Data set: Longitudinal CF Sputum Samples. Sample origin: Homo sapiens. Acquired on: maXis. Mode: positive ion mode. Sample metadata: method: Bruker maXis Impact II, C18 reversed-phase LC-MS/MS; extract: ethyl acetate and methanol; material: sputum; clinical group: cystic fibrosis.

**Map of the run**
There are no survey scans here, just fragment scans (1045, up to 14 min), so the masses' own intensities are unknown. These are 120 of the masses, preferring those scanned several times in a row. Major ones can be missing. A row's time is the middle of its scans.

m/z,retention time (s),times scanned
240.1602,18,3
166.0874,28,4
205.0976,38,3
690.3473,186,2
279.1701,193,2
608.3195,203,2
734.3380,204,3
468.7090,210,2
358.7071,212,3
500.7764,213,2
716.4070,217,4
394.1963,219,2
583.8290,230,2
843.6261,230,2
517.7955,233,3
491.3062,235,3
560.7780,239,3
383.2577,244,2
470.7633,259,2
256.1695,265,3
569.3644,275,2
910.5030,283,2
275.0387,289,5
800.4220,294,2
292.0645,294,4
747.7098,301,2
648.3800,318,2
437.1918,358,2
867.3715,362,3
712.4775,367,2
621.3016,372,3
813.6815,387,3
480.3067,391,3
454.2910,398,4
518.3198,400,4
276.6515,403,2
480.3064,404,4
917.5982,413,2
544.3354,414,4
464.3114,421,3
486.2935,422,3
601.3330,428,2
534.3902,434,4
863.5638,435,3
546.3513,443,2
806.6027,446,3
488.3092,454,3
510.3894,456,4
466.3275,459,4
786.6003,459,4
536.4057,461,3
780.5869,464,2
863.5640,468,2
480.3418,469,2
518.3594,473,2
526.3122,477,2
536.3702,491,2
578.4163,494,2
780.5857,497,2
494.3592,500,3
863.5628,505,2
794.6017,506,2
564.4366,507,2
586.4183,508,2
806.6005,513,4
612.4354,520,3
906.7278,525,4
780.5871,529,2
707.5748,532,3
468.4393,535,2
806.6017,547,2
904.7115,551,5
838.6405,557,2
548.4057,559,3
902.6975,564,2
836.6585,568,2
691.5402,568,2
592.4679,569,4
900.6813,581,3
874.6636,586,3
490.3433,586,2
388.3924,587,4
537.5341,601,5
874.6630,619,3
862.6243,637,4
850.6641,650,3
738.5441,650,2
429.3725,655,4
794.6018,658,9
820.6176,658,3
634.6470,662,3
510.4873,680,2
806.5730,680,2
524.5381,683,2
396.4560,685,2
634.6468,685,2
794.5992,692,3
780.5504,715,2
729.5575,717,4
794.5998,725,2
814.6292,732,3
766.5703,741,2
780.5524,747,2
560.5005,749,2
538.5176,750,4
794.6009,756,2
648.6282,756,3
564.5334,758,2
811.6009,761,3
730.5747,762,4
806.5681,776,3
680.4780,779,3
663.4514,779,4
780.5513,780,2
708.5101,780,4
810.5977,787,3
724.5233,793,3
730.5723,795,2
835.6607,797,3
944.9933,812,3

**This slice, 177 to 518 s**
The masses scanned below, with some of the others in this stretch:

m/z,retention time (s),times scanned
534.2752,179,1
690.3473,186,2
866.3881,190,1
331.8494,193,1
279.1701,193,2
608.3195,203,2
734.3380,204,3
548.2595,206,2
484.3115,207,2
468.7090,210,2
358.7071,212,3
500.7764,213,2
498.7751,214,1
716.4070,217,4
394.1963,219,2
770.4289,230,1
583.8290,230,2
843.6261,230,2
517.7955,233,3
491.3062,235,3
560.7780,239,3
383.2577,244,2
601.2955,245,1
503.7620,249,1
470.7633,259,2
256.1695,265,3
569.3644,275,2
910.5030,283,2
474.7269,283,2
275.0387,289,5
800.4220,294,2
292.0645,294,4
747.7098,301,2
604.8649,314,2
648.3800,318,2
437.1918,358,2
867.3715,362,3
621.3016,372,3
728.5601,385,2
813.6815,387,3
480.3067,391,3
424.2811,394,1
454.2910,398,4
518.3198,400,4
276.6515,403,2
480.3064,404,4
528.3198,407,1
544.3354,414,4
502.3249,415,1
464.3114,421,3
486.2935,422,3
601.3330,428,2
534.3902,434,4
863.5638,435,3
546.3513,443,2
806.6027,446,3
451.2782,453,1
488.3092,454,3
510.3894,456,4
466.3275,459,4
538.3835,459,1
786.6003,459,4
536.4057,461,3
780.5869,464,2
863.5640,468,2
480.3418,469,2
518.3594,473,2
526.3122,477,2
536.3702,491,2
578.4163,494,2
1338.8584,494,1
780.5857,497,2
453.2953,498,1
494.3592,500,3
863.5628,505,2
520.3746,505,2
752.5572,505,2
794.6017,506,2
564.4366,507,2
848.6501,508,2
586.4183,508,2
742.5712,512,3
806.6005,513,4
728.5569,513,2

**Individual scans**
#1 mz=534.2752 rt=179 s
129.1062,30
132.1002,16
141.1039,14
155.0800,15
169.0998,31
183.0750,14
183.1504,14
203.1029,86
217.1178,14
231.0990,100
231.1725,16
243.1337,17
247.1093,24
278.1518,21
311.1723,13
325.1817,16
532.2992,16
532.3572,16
Small ions: 141.1039 C7H13N2O+. No formula scored well. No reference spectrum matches.

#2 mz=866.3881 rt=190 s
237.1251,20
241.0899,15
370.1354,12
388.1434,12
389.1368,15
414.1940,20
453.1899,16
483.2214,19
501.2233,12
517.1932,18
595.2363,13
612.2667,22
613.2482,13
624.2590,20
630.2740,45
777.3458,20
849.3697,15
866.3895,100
Neutral losses: NH3 to 849.3697. No formula scored well. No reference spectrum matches.

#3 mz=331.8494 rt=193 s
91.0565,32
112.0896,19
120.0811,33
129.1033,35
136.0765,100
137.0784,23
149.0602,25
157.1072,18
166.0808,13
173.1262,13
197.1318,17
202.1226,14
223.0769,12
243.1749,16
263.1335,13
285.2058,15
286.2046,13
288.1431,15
No formula scored well. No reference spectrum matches.

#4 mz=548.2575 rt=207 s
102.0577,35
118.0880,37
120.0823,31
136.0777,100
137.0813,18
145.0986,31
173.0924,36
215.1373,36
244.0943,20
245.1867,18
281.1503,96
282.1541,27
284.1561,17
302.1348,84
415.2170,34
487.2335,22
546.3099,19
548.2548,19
Best ion formula, uncertain: C22H38N5O11+. This spectrum alone may not be enough to confirm it.
Assigned peaks:
- 548.2548 C22H38N5O11+ (precursor)
- 415.2170 C17H35O11+
- 284.1561 C8H22N5O6+
- 281.1503 C14H21N2O4+
- 245.1867 C12H25N2O3+
- 244.0943 C9H14N3O5+
- 173.0924 C7H13N2O3+
- 145.0986 C6H13N2O2+
- 136.0777 C8H10NO+
- 120.0823 C8H10N+
- 118.0880 C5H12NO2+

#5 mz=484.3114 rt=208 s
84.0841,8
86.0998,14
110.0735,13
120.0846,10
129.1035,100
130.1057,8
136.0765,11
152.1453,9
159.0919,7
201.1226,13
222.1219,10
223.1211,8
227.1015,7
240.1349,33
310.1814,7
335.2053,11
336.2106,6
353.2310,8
Best ion formula, uncertain: C23H42N5O6+.
Assigned peaks:
- 336.2106 C21H26N3O+
- 310.1814 C20H24NO2+
- 240.1349 C11H18N3O3+
- 227.1015 C5H15N4O6+
- 223.1211 C10H15N4O2+
- 222.1219 C6H16N5O4+
- 159.0919 C10H11N2+
- 152.1453 C10H18N+
- 136.0765 C8H10NO+
- 129.1035 C6H13N2O+

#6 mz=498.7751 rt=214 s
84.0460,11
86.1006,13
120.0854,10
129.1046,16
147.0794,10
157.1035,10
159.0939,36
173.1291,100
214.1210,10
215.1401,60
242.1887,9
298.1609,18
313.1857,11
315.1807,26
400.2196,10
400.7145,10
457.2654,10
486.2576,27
Small ions: 84.0460 C4H6NO+. No formula scored well. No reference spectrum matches.

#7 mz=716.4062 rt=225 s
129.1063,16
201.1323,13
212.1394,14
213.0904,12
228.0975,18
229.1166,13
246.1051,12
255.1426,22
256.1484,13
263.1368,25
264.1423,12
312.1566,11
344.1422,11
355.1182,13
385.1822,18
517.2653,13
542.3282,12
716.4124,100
Ion C32H55N9NaO8+, likely [M+Na]+ of C32H55N9O8; structure open. This ion alone may not settle the call.

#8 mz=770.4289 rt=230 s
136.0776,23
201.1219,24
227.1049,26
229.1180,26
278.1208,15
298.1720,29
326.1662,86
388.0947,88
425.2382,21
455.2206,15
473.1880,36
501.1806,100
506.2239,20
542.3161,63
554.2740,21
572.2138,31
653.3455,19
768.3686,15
Ion C35H60N7O12+, likely [M+H]+ of C35H59N7O12; structure open. A better scan would help confirm this.
Assigned peaks:
- 653.3455 C31H49N4O11+
- 298.1720 C9H24N5O6+
- 136.0776 C8H10NO+

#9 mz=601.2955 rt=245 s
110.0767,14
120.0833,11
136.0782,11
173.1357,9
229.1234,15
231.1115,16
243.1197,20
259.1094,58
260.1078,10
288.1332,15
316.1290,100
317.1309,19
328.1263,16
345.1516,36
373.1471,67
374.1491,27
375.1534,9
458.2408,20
No formula scored well. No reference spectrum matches.

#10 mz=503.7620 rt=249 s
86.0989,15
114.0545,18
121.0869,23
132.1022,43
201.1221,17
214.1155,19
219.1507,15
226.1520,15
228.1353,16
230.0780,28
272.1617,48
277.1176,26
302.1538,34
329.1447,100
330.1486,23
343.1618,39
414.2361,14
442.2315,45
Small ions: 121.0869 C5H13O3+. No formula scored well. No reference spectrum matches.

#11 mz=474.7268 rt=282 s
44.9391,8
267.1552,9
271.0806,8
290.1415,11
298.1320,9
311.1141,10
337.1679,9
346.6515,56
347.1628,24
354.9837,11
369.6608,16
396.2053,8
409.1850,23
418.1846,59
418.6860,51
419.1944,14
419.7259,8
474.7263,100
No formula scored well. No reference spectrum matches.

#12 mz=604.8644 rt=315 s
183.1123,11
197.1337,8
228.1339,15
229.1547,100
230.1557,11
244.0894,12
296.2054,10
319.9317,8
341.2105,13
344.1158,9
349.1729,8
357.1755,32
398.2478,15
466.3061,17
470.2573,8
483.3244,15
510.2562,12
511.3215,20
No formula scored well. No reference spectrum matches.

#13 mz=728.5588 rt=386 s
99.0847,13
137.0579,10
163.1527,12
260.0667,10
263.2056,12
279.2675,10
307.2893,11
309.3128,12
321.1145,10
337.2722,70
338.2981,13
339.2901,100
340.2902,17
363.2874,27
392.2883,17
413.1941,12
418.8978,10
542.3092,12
Probably PE O-36:3, C41H78NO7P, as [M+H]+.

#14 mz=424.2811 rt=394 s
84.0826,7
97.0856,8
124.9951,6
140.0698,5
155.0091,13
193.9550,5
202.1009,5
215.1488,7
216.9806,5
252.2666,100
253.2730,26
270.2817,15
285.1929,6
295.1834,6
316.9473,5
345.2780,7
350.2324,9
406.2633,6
Best ion formula, uncertain: C20H43NO6P+. A better scan would help confirm this.

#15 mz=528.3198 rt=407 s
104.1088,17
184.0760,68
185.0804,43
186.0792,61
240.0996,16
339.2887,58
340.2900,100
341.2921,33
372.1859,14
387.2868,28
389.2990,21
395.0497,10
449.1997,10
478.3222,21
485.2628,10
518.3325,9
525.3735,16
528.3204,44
Small ions: 104.1088 C5H14NO+. Often a marker: 104.1088 (choline); isomers are possible. No formula scored well. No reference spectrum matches.

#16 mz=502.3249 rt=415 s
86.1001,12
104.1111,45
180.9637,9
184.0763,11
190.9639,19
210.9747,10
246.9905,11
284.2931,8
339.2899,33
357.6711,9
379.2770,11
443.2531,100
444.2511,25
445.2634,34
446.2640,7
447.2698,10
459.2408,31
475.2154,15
A weak lead: LPC O-16:1, C24H50NO6P, [M+Na]+.

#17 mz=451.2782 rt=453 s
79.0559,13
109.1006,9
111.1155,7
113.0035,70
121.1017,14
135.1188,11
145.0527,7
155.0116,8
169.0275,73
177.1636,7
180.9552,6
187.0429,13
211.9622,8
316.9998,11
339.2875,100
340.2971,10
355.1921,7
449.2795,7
Small ions: 135.1188 C10H15+, 121.1017 C9H13+, 79.0559 C6H7+. No formula scored well. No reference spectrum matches.

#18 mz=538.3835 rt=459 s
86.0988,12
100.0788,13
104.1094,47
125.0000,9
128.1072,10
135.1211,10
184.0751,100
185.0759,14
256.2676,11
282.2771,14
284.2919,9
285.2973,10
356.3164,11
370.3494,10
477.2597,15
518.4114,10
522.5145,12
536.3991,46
Ion C27H57NO7P+, likely [M+H]+ of C27H56NO7P; structure open. Some main peaks are unassigned, so the spectrum may be mixed.

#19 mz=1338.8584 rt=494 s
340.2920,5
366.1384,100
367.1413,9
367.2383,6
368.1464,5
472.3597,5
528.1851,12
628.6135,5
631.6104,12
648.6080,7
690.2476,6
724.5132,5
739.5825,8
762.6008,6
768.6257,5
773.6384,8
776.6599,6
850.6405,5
Ion C68H125N2O23+, likely [M+H]+ of C68H124N2O23; structure open. The selected precursor is its M+1 isotope peak.

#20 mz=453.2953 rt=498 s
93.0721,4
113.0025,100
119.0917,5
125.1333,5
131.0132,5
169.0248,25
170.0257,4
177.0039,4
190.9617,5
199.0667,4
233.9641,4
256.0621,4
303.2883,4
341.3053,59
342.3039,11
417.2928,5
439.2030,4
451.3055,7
Small ions: 169.0248 C6H5N2O4+, 125.1333 C9H17+. No formula scored well. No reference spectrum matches.

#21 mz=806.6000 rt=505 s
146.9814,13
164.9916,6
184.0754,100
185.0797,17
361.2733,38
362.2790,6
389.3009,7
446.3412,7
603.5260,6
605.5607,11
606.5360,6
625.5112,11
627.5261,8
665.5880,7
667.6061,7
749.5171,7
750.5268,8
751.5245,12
Best ion formula, uncertain: C47H85NO7P+. A better scan would help confirm this.
Assigned peaks:
- 667.6061 C45H79O3+
- 446.3412 C24H49NO4P+
- 361.2733 C23H37O3+

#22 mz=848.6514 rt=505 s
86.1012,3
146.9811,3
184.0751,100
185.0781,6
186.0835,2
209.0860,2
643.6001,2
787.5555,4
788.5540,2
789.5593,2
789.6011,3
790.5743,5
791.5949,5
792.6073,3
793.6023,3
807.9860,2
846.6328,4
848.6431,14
Ion C50H91NO7P+, likely [M+H]+ of C50H90NO7P; structure open.
Assigned peaks:
- 791.5949 C47H84O7P+ (C3H7N lost)
- 790.5743 C46H81NO7P+ (C4H10 lost)

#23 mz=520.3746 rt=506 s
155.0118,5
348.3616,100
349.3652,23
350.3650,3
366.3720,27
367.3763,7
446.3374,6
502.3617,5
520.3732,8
Probably LPE O-22:2, C27H54NO6P, as [M+H]+. A better scan would help confirm this.
Assigned peaks:
- 520.3732 C27H55NO6P+ (precursor)
- 348.3616 C24H46N+
- 155.0118 C3H8O5P+

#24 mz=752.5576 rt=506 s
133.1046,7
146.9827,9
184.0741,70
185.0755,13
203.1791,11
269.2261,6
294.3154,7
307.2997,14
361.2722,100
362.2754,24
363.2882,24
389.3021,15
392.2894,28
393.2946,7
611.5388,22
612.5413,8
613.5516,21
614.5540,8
Composition C43H79NO7P+; not identified further.
Assigned peaks:
- 307.2997 C21H39O+
- 294.3154 C20H40N+
- 269.2261 C20H29+
- 203.1791 C15H23+

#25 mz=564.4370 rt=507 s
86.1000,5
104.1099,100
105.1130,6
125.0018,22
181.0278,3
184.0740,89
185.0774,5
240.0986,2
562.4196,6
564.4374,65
Best ion formula, uncertain: C30H63NO6P+. A better scan would help confirm this.
Assigned peaks:
- 564.4374 C30H63NO6P+ (precursor)
- 125.0018 C2H6O4P+

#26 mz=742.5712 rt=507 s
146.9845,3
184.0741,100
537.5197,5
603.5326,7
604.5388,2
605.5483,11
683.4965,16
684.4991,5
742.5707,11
Probably PC O-34:3, C42H80NO7P, as [M+H]+.

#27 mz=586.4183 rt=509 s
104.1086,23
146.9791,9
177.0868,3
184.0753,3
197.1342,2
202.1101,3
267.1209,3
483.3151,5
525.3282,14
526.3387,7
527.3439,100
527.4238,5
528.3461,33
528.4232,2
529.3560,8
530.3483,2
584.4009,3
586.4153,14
Composition C30H62NNaO6P+; not identified further.

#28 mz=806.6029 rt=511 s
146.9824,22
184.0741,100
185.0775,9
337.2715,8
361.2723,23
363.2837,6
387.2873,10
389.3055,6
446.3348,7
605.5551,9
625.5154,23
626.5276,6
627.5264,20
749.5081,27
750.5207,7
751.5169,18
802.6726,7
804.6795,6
Best ion formula, uncertain: C47H85NO7P+. A better scan would help confirm this.
Assigned peaks:
- 626.5276 C37H73NO4P+
- 605.5551 C39H73O4+
- 389.3055 C25H41O3+

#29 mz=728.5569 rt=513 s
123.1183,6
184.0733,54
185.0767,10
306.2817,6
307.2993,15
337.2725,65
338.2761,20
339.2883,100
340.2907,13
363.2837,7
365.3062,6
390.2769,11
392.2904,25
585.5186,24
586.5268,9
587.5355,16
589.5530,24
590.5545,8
Composition C41H79NO7P+; not identified further.

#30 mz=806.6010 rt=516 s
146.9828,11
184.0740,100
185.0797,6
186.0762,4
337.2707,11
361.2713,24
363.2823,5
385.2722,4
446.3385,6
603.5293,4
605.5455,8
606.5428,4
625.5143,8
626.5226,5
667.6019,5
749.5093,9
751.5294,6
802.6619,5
Best ion formula, uncertain: C47H85NO7P+. A better scan would help confirm this.
Assigned peaks:
- 446.3385 C24H49NO4P+
- 385.2722 C18H42O6P+

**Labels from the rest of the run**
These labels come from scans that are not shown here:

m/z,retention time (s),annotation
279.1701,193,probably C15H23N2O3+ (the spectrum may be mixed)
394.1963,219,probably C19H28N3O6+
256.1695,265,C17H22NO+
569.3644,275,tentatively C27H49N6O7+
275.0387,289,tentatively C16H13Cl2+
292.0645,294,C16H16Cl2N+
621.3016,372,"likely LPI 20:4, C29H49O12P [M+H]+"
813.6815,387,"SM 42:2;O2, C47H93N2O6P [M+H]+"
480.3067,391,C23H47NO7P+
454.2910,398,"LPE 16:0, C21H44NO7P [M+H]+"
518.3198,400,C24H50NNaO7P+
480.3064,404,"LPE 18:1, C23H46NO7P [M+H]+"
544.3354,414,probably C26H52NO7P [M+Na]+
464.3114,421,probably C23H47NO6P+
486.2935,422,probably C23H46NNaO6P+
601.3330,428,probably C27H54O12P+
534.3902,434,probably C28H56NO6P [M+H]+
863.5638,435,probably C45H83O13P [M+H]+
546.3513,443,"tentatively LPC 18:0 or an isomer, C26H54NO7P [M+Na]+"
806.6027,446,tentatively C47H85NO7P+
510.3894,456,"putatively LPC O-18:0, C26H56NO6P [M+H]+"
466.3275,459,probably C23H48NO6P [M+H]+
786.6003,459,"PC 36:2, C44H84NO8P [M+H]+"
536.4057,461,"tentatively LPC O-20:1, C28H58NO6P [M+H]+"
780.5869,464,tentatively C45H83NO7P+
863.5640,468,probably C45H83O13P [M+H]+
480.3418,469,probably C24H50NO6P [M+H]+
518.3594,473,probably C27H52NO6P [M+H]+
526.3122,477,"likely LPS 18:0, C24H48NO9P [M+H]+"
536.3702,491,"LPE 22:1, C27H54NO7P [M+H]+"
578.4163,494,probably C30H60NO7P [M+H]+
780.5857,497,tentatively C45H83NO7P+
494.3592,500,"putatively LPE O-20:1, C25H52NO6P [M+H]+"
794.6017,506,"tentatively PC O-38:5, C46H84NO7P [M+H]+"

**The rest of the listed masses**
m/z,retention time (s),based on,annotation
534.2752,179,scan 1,no label
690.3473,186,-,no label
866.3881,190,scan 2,no label
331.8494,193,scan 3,no label
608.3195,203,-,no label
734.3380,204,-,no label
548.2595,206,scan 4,tentatively C22H38N5O11+
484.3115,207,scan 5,tentatively C23H42N5O6+
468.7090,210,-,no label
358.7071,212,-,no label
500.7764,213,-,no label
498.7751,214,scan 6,no label
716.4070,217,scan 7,probably C32H55N9O8 [M+Na]+
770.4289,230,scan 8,probably C35H59N7O12 [M+H]+
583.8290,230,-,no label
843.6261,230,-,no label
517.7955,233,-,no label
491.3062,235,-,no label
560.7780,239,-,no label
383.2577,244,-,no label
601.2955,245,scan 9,no label
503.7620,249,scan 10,no label
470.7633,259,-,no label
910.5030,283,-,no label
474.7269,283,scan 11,no label
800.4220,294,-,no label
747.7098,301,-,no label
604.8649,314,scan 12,no label
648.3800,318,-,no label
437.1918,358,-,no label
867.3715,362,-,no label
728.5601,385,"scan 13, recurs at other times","likely PE O-36:3, C41H78NO7P [M+H]+ (perhaps background, or a peak's tail)"
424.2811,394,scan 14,tentatively C20H43NO6P+
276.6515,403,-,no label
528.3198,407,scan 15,no label
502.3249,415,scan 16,"tentatively LPC O-16:1, C24H50NO6P [M+Na]+"
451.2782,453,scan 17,no label
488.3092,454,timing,probably [M+Na]+ of the molecule that gives 466.3275 (C23H48NO6P)
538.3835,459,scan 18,probably C27H56NO7P [M+H]+ (the spectrum may be mixed)
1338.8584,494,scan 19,perhaps an isotope peak of C68H125N2O23+
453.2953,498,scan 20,no label
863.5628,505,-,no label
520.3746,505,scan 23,"likely LPE O-22:2, C27H54NO6P [M+H]+"
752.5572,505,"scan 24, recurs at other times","C43H79NO7P+ (perhaps background, or a peak's tail)"
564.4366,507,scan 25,tentatively C30H63NO6P+
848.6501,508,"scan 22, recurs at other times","probably C50H90NO7P [M+H]+ (perhaps background, or a peak's tail)"
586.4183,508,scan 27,probably C30H62NNaO6P+
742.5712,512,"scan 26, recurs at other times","likely PC O-34:3, C42H80NO7P [M+H]+ (perhaps background, or a peak's tail)"
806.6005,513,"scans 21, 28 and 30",tentatively C47H85NO7P+
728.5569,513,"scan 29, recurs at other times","probably C41H79NO7P+ (perhaps background, or a peak's tail)"

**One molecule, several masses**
- At 459 s, 2 masses probably come from one molecule, C23H48NO6P: 466.3275 [M+H]+ and 488.3092 [M+Na]+.